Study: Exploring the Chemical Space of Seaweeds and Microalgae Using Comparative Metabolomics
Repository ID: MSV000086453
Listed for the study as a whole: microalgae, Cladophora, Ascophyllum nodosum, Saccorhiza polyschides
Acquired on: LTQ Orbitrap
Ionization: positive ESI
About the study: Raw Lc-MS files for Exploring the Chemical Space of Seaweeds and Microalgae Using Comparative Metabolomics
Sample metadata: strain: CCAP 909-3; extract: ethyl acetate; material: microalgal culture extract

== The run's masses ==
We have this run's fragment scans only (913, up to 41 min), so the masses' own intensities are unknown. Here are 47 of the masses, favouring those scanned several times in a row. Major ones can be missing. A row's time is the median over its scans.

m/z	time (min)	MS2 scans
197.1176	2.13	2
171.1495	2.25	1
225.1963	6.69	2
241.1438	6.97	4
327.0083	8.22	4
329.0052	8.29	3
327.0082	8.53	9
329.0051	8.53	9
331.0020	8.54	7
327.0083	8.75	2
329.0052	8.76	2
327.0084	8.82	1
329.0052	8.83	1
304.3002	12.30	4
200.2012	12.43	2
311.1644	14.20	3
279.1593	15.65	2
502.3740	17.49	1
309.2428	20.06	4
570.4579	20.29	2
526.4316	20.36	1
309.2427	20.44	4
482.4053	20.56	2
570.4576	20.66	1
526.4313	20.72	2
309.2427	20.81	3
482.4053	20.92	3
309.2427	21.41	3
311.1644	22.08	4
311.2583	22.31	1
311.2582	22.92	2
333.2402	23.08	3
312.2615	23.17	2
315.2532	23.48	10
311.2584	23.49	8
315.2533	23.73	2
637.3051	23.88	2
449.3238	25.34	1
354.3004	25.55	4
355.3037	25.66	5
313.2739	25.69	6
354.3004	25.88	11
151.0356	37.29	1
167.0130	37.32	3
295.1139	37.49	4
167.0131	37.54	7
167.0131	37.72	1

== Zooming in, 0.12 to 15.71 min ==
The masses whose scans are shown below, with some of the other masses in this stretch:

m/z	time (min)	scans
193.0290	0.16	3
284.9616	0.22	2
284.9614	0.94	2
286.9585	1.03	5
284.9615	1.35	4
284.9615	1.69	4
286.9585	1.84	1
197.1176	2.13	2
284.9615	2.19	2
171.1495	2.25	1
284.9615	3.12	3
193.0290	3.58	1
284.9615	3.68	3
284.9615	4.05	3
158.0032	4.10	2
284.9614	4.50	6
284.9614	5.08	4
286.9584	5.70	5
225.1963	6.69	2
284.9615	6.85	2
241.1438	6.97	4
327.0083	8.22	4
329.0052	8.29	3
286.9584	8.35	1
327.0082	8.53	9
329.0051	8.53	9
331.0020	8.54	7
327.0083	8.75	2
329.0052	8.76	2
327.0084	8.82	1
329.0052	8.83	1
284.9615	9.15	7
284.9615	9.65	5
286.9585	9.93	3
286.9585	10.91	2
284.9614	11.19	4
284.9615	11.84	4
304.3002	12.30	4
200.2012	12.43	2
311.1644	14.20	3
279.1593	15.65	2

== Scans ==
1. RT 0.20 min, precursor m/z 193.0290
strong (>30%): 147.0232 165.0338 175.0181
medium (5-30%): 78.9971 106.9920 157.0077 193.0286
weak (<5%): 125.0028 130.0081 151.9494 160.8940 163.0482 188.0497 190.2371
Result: Losses from the precursor: H2O to 175.0181, CO to 165.0338, 2 H2O to 157.0077, CH2O2 to 147.0232.

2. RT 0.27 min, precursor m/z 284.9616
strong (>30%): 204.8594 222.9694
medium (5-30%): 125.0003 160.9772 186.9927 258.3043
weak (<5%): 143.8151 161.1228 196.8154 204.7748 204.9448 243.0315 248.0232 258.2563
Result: Ion formula C6H13Cl3O4P+; adduct and structure open. A better scan would help confirm this.

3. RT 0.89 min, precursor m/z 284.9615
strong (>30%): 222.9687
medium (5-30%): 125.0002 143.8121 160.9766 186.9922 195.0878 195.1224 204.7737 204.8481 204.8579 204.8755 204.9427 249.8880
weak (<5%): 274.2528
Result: Likely Tris(2-chloroethyl) phosphate, O=P(OCCCl)(OCCCl)OCCCl (C6H12Cl3O4P, [M+H]+). A better scan would help confirm this.
Candidates for C6H12Cl3O4P [M+H]+, with the chance of each: Tris(2-chloroethyl) phosphate, O=P(OCCCl)(OCCCl)OCCCl, p=0.81; something else, p=0.19

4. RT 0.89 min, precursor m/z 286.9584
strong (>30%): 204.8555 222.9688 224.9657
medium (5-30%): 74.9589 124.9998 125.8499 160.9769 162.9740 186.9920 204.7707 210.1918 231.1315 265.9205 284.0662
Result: Ion formula probably C6H13Cl3O4P+. The selected precursor is its M+2 isotope peak.

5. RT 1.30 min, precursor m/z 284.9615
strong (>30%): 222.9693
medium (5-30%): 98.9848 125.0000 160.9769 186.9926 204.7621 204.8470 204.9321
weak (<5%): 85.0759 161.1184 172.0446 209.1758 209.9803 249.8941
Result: Ion formula C6H13Cl3O4P+; adduct and structure open. A better scan would help confirm this.

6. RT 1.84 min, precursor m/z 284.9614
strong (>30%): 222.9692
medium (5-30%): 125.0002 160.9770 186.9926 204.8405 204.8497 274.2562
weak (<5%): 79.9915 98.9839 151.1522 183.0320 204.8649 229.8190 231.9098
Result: Ion formula C6H13Cl3O4P+; adduct and structure open. A better scan would help confirm this.

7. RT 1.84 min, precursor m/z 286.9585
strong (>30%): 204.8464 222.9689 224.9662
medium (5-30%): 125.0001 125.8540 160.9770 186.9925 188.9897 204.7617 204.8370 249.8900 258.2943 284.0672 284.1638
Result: Likely inorganic or metal-containing ion.

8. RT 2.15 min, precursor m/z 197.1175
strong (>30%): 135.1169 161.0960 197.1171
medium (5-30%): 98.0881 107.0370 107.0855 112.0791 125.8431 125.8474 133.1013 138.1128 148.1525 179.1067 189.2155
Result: Likely Loliolide, CC1(C)CC(O)CC2(C)OC(=O)C=C12 (C11H16O3, [M+H]+).
Candidates for C11H16O3 [M+H]+, with the chance of each: Loliolide, CC1(C)CC(O)CC2(C)OC(=O)C=C12, p=0.78; 8-hydroxy-5,5-dimethyl-4-oxatricyclo[5.2.1.02,6]decan-3-one, CC1(C)OC(=O)C2C3CC(O)C(C3)C21, p=0.03; something else, p=0.19
Fragment ions: 107.0855: C8H11+ (loss of C3H6O3); 133.1013: C10H13+ (loss of CH2O2 + H2O); 135.1169: C10H15+ (loss of CH2O3); 161.0960: C11H13O+ (loss of 2 H2O); 179.1067: C11H15O2+ (loss of H2O); 197.1171: precursor

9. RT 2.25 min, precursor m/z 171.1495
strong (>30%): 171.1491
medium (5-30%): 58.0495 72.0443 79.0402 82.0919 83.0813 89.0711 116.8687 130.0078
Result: C9H19N2O+; most likely C9H18N2O as [M+H]+. No structure assigned.

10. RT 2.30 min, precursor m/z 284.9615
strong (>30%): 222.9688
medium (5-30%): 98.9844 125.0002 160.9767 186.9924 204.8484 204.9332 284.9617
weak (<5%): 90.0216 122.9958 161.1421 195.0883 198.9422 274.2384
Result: Likely Tris(2-chloroethyl) phosphate, O=P(OCCCl)(OCCCl)OCCCl (C6H12Cl3O4P, [M+H]+). A better scan would help confirm this.
Candidates for C6H12Cl3O4P [M+H]+, with the chance of each: Tris(2-chloroethyl) phosphate, O=P(OCCCl)(OCCCl)OCCCl, p=0.89; something else, p=0.11

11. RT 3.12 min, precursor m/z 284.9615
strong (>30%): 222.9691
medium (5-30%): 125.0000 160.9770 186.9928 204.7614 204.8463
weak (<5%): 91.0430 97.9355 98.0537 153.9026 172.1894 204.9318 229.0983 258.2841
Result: Ion formula C6H13Cl3O4P+; adduct and structure open. A better scan would help confirm this.

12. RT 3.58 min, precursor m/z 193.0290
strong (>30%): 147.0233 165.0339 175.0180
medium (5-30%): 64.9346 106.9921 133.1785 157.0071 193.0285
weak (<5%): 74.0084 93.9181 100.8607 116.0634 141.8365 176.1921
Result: Losses from the precursor: H2O to 175.0180, CO to 165.0339, CH2O2 to 147.0233.

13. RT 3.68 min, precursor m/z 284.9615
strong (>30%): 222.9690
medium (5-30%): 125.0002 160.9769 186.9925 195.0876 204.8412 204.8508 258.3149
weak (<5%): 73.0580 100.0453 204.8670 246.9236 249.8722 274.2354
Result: Ion formula C6H13Cl3O4P+; adduct and structure open. A better scan would help confirm this.

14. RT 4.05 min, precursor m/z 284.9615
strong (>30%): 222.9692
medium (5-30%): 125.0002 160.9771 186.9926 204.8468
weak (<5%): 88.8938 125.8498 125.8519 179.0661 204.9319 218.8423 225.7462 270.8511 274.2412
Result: Ion formula C6H13Cl3O4P+; adduct and structure open. A better scan would help confirm this.

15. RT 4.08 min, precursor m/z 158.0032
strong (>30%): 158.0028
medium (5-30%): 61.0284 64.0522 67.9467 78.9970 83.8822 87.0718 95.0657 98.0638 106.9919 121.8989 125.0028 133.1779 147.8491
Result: No confident match or formula.

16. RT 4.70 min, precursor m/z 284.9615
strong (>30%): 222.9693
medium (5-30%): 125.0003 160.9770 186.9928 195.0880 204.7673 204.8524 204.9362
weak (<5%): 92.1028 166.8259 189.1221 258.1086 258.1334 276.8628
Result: Ion formula C6H13Cl3O4P+; adduct and structure open. A better scan would help confirm this.

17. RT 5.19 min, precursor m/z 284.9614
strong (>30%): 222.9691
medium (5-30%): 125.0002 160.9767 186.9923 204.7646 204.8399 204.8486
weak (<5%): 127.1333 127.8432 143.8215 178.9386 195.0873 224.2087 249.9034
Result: Ion formula C6H13Cl3O4P+; adduct and structure open. A better scan would help confirm this.

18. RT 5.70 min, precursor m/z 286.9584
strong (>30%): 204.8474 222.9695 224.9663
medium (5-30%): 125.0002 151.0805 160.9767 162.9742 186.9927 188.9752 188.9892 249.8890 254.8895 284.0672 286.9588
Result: Ion formula probably C6H13Cl3O4P+. The selected precursor is its M+2 isotope peak.

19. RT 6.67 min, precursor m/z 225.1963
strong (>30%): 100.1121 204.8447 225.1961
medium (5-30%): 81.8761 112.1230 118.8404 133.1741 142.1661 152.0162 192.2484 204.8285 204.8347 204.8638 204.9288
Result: Ion formula C13H25N2O+; adduct and structure open. A better scan would help confirm this.

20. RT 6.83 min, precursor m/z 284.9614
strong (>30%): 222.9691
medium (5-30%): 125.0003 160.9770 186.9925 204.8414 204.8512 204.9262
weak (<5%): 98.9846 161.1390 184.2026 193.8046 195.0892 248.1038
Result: Formula C6H12Cl3O4P, ion [M+H]+. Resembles Tris(2-chloroethyl) phosphate (O=P(OCCCl)(OCCCl)OCCCl) but not peak for peak; possibly an isomer.

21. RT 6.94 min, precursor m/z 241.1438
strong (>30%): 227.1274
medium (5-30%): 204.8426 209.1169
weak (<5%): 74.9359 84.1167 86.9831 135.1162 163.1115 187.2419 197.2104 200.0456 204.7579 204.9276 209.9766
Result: Losses from the precursor: CH4O to 209.1169. Formula candidates: C13H21O4+ 0.54. The first would be C13H20O4 as [M+H]+. Assuming C13H21O4+: peaks explained: 227.1274 C12H19O4+, 209.1169 C12H17O3+.

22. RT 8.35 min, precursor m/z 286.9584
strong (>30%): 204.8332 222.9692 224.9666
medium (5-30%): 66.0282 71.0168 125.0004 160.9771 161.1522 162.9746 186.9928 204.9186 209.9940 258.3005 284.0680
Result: Ion formula C6H13Cl3O4P+; adduct and structure open. The selected precursor is its M+2 isotope peak.

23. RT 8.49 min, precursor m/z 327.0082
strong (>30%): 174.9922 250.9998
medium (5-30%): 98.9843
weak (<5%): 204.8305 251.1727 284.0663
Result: Ion formula probably C9H19Cl3O4P+.
Candidates for C9H18Cl3O4P [M+H]+, with the chance of each: Tris(2-chloropropyl) phosphate, CC(Cl)COP(=O)(OCC(C)Cl)OCC(C)Cl, p=0.37; Tris(1-chloro-2-propyl)phosphate, CC(CCl)OP(=O)(OC(C)CCl)OC(C)CCl, p=0.17; bis(1-chloropropan-2-yl) 2-chloropropyl phosphate, CC(Cl)COP(=O)(OC(C)CCl)OC(C)CCl, p=0.06; 1-chloropropan-2-yl bis(2-chloropropyl) phosphate, CC(Cl)COP(=O)(OCC(C)Cl)OC(C)CCl, p=0.04; Tris(3-chloropropyl) phosphate, O=P(OCCCCl)(OCCCCl)OCCCCl, p=0.04; something else, p=0.32

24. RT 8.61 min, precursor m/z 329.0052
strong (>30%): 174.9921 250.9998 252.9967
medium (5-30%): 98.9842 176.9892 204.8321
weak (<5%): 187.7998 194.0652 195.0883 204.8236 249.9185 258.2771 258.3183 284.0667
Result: Ion formula C9H19Cl3O4P+; adduct and structure open. Likely class: Organic phosphoric acids and derivatives. The selected precursor is its M+2 isotope peak.

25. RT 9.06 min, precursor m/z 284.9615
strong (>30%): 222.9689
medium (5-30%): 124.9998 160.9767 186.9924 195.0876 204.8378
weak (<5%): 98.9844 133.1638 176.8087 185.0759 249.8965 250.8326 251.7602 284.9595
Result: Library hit: Tris(2-chloroethyl) phosphate; C6H12Cl3O4P; [M+H]+; O=P(OCCCl)(OCCCl)OCCCl.

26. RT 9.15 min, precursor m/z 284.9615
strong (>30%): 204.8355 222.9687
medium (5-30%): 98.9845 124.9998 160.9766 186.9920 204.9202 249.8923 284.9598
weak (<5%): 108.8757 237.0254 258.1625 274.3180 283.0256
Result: Likely Tris(2-chloroethyl) phosphate, O=P(OCCCl)(OCCCl)OCCCl (C6H12Cl3O4P, [M+H]+). A better scan would help confirm this.
Candidates for C6H12Cl3O4P [M+H]+, with the chance of each: Tris(2-chloroethyl) phosphate, O=P(OCCCl)(OCCCl)OCCCl, p=0.85; something else, p=0.15

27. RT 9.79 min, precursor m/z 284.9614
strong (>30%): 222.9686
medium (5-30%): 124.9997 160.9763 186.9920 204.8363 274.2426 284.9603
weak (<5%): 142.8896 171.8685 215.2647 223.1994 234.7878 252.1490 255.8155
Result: Likely Tris(2-chloroethyl) phosphate, O=P(OCCCl)(OCCCl)OCCCl (C6H12Cl3O4P, [M+H]+). Likely class: Organic phosphoric acids and derivatives. A better scan would help confirm this.
Candidates for C6H12Cl3O4P [M+H]+, with the chance of each: Tris(2-chloroethyl) phosphate, O=P(OCCCl)(OCCCl)OCCCl, p=0.85; something else, p=0.15

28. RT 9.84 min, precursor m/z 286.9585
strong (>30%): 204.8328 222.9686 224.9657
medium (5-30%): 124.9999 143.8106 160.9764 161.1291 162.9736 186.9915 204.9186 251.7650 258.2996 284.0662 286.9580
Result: Likely inorganic or metal-containing ion.

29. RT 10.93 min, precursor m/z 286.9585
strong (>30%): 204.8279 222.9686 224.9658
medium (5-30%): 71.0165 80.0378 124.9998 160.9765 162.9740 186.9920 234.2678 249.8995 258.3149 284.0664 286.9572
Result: Likely inorganic or metal-containing ion.

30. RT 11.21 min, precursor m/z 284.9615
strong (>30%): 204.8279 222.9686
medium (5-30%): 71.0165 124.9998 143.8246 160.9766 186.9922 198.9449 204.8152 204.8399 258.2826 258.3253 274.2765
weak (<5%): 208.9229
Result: Likely Tris(2-chloroethyl) phosphate, O=P(OCCCl)(OCCCl)OCCCl (C6H12Cl3O4P, [M+H]+). A better scan would help confirm this.
Candidates for C6H12Cl3O4P [M+H]+, with the chance of each: Tris(2-chloroethyl) phosphate, O=P(OCCCl)(OCCCl)OCCCl, p=0.85; something else, p=0.15

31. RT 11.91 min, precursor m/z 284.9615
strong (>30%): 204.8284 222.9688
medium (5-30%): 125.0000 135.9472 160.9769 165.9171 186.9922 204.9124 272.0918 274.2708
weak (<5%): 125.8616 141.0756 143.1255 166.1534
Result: Likely Tris(2-chloroethyl) phosphate, O=P(OCCCl)(OCCCl)OCCCl (C6H12Cl3O4P, [M+H]+). A better scan would help confirm this.
Candidates for C6H12Cl3O4P [M+H]+, with the chance of each: Tris(2-chloroethyl) phosphate, O=P(OCCCl)(OCCCl)OCCCl, p=0.85; something else, p=0.15

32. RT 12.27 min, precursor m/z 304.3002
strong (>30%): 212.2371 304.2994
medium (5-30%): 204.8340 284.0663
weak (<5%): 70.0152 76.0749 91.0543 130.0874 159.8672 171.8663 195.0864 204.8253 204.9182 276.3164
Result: Ion formula C21H38N+; adduct and structure open.
Fragment ions: 91.0543: C7H7+; 212.2371: C14H30N+ (loss of C7H8); 304.2994: precursor

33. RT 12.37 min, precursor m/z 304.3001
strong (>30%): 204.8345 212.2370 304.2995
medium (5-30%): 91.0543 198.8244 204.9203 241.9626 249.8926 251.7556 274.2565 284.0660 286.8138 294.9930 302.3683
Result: Ion formula C21H38N+; adduct and structure open. Likely class: Benzene and substituted derivatives.
Fragment ions: 91.0543: C7H7+; 212.2370: C14H30N+ (loss of C7H8); 304.2995: precursor

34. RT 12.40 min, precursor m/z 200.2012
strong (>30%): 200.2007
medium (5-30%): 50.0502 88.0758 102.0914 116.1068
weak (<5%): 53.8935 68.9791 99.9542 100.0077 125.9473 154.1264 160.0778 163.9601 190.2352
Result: C12H26NO+; most likely C12H25NO as [M+H]+. No structure assigned.

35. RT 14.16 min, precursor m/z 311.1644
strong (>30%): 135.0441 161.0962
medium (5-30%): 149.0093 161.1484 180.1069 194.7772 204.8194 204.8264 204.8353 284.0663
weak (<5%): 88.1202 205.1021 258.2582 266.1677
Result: C20H22O3, seen as [M+H]+; assigned to Avobenzone, COc1ccc(C(=O)CC(=O)c2ccc(C(C)(C)C)cc2)cc1.
Candidates for C20H22O3 [M+H]+, with the chance of each: Avobenzone, COc1ccc(C(=O)CC(=O)c2ccc(C(C)(C)C)cc2)cc1, p=0.91; something else, p=0.09
Fragment ions: 135.0441: C8H7O2+ methylenedioxybenzyl or methoxybenzoyl; 161.0962: C11H13O+; 205.1021: C16H13+

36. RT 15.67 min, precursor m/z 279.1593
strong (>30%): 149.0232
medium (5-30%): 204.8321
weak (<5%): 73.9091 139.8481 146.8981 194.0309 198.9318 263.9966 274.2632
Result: C16H23O4+; most likely C16H22O4 as [M+H]+. No structure assigned.
Candidates for C16H22O4 [M+H]+, with the chance of each: Diisobutyl phthalate, CC(C)COC(=O)c1ccccc1C(=O)OCC(C)C, p=0.20; Dibutyl phthalate, CCCCOC(=O)c1ccccc1C(=O)OCCCC, p=0.05; Octyl hydrogen phthalate, CCCCCCCCOC(=O)c1ccccc1C(=O)O, p=0.05; something else, p=0.70
Fragment ions: 149.0232: C8H5O3+

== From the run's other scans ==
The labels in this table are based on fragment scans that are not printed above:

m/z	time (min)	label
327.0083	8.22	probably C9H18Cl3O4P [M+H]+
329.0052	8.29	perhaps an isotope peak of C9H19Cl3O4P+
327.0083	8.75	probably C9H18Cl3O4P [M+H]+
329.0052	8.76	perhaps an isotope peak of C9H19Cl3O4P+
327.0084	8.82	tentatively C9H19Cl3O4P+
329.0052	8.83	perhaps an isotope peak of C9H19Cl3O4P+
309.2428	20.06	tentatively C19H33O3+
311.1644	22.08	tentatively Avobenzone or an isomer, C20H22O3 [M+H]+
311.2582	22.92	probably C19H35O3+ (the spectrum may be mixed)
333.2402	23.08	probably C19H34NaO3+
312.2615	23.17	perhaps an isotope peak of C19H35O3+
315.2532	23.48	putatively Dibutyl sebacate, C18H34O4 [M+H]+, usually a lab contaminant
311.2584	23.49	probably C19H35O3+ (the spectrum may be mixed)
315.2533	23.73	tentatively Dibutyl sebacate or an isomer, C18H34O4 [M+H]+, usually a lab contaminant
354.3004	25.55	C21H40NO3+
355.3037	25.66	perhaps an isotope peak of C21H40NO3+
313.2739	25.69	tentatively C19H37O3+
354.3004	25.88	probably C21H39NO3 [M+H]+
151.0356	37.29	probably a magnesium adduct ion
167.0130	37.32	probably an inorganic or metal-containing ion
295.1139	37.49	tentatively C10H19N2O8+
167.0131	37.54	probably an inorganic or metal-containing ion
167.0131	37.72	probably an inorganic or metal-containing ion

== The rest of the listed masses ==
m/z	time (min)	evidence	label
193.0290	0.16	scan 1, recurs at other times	no label (perhaps background, or a peak's tail)
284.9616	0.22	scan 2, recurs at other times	probably C6H13Cl3O4P+ (perhaps background, or a peak's tail)
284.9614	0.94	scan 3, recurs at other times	likely Tris(2-chloroethyl) phosphate, C6H12Cl3O4P [M+H]+, usually a lab contaminant (perhaps background, or a peak's tail)
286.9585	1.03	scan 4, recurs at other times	perhaps an isotope peak of C6H13Cl3O4P+ (perhaps background, or a peak's tail)
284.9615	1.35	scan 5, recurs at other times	probably C6H13Cl3O4P+ (perhaps background, or a peak's tail)
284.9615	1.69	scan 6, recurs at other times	probably C6H13Cl3O4P+ (perhaps background, or a peak's tail)
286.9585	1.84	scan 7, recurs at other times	probably an inorganic or metal-containing ion (perhaps background, or a peak's tail)
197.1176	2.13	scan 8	likely Loliolide, C11H16O3 [M+H]+
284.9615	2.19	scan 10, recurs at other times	likely Tris(2-chloroethyl) phosphate, C6H12Cl3O4P [M+H]+, usually a lab contaminant (perhaps background, or a peak's tail)
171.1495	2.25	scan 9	probably C9H18N2O [M+H]+
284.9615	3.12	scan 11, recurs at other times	probably C6H13Cl3O4P+ (perhaps background, or a peak's tail)
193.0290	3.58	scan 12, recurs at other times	no label (perhaps background, or a peak's tail)
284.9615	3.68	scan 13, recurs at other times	probably C6H13Cl3O4P+ (perhaps background, or a peak's tail)
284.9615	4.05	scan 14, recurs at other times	probably C6H13Cl3O4P+ (perhaps background, or a peak's tail)
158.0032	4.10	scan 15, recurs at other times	no label (perhaps background, or a peak's tail)
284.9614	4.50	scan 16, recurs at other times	probably C6H13Cl3O4P+ (perhaps background, or a peak's tail)
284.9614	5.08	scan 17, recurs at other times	probably C6H13Cl3O4P+ (perhaps background, or a peak's tail)
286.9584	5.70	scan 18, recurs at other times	perhaps an isotope peak of C6H13Cl3O4P+ (perhaps background, or a peak's tail)
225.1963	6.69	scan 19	probably C13H25N2O+
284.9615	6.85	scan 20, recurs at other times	tentatively Tris(2-chloroethyl) phosphate or an isomer, C6H12Cl3O4P [M+H]+, usually a lab contaminant (perhaps background, or a peak's tail)
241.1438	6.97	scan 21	no label
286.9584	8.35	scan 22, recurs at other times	perhaps an isotope peak of C6H13Cl3O4P+ (perhaps background, or a peak's tail)
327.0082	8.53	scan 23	tentatively C9H19Cl3O4P+
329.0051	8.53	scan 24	perhaps an isotope peak of C9H19Cl3O4P+
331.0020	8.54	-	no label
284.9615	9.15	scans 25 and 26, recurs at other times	putatively Tris(2-chloroethyl) phosphate, C6H12Cl3O4P [M+H]+, usually a lab contaminant (perhaps background, or a peak's tail)
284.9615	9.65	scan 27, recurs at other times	likely Tris(2-chloroethyl) phosphate, C6H12Cl3O4P [M+H]+, usually a lab contaminant (perhaps background, or a peak's tail)
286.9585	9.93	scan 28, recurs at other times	probably an inorganic or metal-containing ion (perhaps background, or a peak's tail)
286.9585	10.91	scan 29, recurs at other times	probably an inorganic or metal-containing ion (perhaps background, or a peak's tail)
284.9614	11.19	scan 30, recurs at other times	likely Tris(2-chloroethyl) phosphate, C6H12Cl3O4P [M+H]+, usually a lab contaminant (perhaps background, or a peak's tail)
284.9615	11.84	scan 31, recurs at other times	likely Tris(2-chloroethyl) phosphate, C6H12Cl3O4P [M+H]+, usually a lab contaminant (perhaps background, or a peak's tail)
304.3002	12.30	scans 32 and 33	C21H38N+
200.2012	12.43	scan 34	probably C12H25NO [M+H]+
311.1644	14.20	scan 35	Avobenzone, C20H22O3 [M+H]+
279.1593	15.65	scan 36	probably C16H22O4 [M+H]+
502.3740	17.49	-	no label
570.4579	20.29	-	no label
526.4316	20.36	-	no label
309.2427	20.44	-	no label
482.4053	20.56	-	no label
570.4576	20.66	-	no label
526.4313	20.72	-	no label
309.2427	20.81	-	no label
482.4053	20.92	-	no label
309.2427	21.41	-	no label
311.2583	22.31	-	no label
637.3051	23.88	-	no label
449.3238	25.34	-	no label